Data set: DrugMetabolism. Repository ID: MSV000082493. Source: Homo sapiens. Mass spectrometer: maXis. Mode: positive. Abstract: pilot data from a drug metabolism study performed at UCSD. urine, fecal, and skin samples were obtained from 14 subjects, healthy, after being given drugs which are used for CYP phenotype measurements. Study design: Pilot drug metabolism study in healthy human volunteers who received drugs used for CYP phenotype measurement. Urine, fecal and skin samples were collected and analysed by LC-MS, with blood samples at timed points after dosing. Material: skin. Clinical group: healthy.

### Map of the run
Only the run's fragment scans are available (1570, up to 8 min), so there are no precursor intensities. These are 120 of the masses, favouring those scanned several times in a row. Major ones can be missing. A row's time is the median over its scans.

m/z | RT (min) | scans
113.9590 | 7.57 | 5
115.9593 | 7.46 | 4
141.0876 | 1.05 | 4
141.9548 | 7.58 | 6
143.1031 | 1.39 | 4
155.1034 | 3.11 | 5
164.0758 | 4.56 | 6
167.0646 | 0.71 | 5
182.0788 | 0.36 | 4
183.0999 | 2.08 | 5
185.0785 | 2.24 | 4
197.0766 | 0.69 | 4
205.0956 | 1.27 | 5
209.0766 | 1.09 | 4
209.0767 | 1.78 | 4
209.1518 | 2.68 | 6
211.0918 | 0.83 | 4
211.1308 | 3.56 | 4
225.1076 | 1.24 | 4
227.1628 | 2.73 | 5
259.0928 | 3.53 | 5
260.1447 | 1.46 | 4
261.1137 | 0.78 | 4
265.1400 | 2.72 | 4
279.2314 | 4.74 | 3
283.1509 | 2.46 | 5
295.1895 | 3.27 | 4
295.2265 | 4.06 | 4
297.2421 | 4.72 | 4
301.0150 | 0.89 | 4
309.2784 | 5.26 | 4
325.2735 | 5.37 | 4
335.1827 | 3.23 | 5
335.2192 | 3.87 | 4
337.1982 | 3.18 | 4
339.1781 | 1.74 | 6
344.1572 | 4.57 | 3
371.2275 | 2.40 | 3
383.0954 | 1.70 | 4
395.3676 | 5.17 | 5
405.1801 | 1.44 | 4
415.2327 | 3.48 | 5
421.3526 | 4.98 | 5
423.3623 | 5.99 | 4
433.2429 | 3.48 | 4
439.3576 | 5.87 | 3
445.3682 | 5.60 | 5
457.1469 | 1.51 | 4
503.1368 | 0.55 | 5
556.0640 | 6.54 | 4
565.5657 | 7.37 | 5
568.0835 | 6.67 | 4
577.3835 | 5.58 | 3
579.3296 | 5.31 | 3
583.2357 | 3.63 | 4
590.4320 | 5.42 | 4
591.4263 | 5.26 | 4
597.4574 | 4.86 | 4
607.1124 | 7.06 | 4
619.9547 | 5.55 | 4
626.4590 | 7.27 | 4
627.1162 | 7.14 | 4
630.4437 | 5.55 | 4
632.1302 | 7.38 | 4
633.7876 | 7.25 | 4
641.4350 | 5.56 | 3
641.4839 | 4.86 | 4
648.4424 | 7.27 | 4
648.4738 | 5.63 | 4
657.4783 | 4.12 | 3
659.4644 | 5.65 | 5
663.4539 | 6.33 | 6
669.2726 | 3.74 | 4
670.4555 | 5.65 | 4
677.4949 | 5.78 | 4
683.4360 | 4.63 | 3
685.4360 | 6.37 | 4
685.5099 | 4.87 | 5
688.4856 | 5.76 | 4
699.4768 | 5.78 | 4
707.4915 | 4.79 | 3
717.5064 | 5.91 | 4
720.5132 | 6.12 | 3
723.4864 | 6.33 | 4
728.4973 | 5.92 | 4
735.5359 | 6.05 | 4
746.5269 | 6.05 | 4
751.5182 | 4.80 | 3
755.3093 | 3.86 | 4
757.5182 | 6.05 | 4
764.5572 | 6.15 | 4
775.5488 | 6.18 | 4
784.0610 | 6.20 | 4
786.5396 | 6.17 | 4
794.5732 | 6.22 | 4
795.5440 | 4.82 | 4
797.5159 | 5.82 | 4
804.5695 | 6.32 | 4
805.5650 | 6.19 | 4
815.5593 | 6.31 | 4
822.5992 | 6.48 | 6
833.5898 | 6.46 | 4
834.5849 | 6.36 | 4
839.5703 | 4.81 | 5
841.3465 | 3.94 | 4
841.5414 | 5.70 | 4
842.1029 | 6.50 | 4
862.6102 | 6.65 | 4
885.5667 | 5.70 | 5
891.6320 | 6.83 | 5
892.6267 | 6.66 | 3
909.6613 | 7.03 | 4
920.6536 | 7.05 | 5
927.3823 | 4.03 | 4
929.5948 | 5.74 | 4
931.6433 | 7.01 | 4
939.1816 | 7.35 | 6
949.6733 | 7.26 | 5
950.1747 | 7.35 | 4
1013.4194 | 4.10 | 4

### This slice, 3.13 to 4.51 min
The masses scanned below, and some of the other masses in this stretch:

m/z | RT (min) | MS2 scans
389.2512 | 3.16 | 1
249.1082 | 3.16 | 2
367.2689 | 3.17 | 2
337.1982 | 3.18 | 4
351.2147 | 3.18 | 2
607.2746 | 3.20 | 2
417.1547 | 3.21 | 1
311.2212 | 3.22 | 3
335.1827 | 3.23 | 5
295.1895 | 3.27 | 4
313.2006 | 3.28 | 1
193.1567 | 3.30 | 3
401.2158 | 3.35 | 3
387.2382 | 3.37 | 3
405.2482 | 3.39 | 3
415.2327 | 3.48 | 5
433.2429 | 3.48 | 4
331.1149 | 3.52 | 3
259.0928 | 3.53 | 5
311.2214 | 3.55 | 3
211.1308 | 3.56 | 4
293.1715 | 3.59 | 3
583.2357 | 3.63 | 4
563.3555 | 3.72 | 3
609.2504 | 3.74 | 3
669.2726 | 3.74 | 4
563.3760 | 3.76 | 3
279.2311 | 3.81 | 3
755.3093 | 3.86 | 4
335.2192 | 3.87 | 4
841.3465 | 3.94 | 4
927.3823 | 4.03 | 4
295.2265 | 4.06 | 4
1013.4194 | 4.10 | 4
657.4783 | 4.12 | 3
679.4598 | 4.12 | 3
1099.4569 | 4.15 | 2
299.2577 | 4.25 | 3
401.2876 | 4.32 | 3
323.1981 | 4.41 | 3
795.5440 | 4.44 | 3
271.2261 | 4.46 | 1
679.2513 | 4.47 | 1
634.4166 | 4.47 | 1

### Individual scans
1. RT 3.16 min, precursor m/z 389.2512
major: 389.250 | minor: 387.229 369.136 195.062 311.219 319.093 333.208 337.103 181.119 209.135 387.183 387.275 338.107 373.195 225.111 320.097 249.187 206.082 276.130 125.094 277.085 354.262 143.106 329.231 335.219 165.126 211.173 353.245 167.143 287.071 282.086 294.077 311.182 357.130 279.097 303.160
Neutral losses: 3 H2O to 335.219, C2H4O2 to 329.231. No confident formula. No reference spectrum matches.

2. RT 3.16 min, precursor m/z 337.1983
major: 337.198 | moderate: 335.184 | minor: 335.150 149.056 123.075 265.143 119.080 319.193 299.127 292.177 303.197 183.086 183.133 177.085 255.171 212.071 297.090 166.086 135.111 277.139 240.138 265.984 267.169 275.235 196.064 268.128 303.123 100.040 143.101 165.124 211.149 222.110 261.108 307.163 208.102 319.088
Tentative composition C17H30NaO5+. The call may need more than this one scan.

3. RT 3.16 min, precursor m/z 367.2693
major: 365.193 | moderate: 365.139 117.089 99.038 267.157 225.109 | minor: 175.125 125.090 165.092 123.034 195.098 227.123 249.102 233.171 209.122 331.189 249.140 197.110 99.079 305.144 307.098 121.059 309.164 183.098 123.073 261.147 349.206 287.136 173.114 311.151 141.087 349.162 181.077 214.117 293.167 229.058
Tentative composition C18H39O7+. The call may need more than this one scan. Much of the strong signal is not assigned to this ion.

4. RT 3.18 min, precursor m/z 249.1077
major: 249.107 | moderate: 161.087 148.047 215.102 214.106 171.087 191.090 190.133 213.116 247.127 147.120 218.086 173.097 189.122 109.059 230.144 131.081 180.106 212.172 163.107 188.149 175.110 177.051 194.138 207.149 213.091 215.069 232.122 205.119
Tentative composition C12H18NaO4+. Another ion of the same compound would help confirm this.

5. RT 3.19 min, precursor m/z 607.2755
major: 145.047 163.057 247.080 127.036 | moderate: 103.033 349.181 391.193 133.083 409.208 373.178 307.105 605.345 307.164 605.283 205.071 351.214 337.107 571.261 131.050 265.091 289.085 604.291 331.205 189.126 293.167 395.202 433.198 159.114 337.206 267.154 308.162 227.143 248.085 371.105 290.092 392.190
Ion formula C31H43O12+; adduct and structure open. This scan alone may not settle the call. Much of the strong signal is not assigned to this ion.

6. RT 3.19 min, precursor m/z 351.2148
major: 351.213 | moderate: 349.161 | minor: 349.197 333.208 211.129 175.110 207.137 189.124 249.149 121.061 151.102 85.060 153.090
C18H32NaO5+; most likely C18H32O5 as [M+Na]+. No structure assigned.

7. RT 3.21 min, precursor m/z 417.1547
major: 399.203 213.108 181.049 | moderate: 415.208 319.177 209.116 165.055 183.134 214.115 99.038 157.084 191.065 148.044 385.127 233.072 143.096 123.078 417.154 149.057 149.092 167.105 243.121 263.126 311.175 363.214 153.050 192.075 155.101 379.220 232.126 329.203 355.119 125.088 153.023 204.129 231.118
Tentative composition C22H25O8+. The call may need more than this one scan. Much of the strong signal is not assigned to this ion.

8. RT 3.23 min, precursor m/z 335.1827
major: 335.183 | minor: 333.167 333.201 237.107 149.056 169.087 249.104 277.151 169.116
Tentative composition C17H28NaO5+. Another ion of the same compound would help confirm this.

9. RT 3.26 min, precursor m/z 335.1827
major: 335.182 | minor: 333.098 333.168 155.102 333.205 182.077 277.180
Tentative composition C17H28NaO5+. Another ion of the same compound would help confirm this.

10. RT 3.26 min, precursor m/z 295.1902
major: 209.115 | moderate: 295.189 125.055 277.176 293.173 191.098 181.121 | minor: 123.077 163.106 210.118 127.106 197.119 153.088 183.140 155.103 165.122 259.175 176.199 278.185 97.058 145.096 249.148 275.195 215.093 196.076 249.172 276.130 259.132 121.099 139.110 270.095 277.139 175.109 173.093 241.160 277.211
C17H27O4+; most likely C17H26O4 as [M+H]+. No structure assigned. This scan alone may not settle the call.
Peak formulas, by exact mass:
181.121 C11H17O2+
209.115 C12H17O3+ (C5H10O lost)
249.148 C15H21O3+ (C2H6O lost)
295.189 C17H27O4+ (precursor)

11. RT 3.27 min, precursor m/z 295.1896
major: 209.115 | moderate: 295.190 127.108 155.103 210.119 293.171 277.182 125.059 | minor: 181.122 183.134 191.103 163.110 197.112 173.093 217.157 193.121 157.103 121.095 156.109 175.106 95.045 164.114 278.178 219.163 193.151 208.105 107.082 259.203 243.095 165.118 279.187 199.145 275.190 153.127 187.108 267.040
Ion formula C17H27O4+; adduct and structure open. This scan alone may not settle the call.
Peak formulas, by exact mass:
125.059 C7H9O2+
163.110 C11H15O+
181.122 C11H17O2+
193.121 C12H17O2+
209.115 C12H17O3+ (C5H10O lost)
217.157 C15H21O+ (C2H6O3 lost)
295.190 C17H27O4+ (precursor)

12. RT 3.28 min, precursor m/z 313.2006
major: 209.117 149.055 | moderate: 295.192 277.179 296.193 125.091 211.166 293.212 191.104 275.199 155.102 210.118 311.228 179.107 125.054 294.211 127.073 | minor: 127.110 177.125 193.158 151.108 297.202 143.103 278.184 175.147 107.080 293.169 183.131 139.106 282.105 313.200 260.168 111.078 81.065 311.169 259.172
Tentatively Arteether, CCOC1OC2OC3(C)CCC4C(C)CCC(C1C)C24OO3 (C17H28O5, [M+H]+). Much of the strong signal is not assigned to this ion.

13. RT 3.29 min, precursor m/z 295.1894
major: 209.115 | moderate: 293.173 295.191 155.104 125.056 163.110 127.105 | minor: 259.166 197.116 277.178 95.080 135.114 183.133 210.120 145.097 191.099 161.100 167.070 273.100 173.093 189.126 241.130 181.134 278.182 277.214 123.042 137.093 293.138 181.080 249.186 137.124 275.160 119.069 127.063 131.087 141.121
Elutes with scan 12, and together they fit one molecule, C17H28O5, as [M+H]+ there and [M+H-H2O]+ here. The ion is then C17H27O4+.
Peak formulas, by exact mass:
163.110 C11H15O+
167.070 C9H11O3+
189.126 C13H17O+
197.116 C11H17O3+ (C6H10O lost)
209.115 C12H17O3+ (C5H10O lost)
259.166 C17H23O2+ (2 H2O lost)
277.178 C17H25O3+ (H2O lost)
295.191 C17H27O4+ (precursor)

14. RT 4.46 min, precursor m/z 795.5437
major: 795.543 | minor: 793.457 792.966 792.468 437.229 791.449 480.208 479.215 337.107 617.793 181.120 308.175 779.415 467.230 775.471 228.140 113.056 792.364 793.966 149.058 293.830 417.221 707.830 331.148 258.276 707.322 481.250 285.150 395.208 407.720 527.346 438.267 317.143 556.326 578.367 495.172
Ion formula C39H80NaO14+; adduct and structure open. Another ion of the same compound would help confirm this.

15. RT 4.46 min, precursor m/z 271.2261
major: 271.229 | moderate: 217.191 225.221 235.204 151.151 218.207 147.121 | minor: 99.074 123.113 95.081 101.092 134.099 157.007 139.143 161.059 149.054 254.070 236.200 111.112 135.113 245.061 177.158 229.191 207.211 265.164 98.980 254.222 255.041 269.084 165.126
Neutral losses: 2 H2O to 235.204, CH2O2 to 225.221, CH2O2 + H2O to 207.211. No confident formula. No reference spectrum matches.

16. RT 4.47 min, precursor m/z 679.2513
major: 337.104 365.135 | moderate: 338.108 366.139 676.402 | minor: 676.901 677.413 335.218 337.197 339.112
Ranked ion formulas (unconfirmed): C40H39O10+, score 0.20. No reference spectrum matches.

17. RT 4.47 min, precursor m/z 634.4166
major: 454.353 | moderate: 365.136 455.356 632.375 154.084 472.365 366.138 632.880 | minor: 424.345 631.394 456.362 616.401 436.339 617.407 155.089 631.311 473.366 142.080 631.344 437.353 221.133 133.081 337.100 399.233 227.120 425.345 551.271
Neutral losses: C6H10O5 to 472.365, C6H12O6 to 454.353. No confident formula. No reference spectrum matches.

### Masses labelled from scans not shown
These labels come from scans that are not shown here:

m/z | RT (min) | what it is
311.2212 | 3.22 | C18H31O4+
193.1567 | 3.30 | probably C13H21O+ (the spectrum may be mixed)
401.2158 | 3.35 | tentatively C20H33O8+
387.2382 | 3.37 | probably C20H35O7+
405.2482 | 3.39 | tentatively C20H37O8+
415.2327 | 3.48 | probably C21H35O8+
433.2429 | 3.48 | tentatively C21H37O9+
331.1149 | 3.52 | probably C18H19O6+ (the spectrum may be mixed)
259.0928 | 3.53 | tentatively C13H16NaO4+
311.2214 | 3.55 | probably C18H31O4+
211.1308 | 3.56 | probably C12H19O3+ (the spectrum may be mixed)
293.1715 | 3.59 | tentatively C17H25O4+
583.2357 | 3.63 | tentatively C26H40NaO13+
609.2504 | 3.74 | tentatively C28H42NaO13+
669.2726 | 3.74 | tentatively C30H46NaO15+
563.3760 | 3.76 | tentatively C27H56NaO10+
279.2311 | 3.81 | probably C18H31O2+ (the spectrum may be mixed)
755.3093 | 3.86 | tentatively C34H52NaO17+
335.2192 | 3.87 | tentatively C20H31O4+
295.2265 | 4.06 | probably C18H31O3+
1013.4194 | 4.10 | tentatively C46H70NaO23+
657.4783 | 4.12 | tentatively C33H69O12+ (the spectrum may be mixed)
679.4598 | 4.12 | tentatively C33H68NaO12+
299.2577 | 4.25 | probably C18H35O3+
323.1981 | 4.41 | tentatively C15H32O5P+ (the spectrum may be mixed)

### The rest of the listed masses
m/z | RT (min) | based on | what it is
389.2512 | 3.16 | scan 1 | unknown
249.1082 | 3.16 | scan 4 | tentatively C12H18NaO4+
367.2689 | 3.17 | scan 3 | tentatively C18H39O7+ (the spectrum may be mixed)
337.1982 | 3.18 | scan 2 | tentatively C17H30NaO5+
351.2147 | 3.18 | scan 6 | probably C18H32O5 [M+Na]+
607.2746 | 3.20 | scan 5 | probably C31H43O12+ (the spectrum may be mixed)
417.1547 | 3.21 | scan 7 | tentatively C22H25O8+ (the spectrum may be mixed)
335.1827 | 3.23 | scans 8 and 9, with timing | probably [M+Na]+ of the molecule that gives 313.2006 (tentatively Arteether)
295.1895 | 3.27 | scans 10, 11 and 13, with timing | probably [M+H-H2O]+ of the molecule that gives 313.2006 (tentatively Arteether)
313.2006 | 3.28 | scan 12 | tentatively Arteether, C17H28O5 [M+H]+ (the spectrum may be mixed)
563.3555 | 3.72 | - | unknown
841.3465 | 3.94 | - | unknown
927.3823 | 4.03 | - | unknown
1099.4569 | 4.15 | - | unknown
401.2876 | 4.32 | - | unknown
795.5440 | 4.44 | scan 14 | probably C39H80NaO14+
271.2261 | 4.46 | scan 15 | unknown
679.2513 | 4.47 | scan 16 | unknown
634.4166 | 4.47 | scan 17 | unknown

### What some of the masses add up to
- At 3.28 min, 3 masses probably come from one molecule, tentatively Arteether (C17H28O5): 313.2006 [M+H]+, 335.1827 [M+Na]+ and 295.1895 [M+H-H2O]+.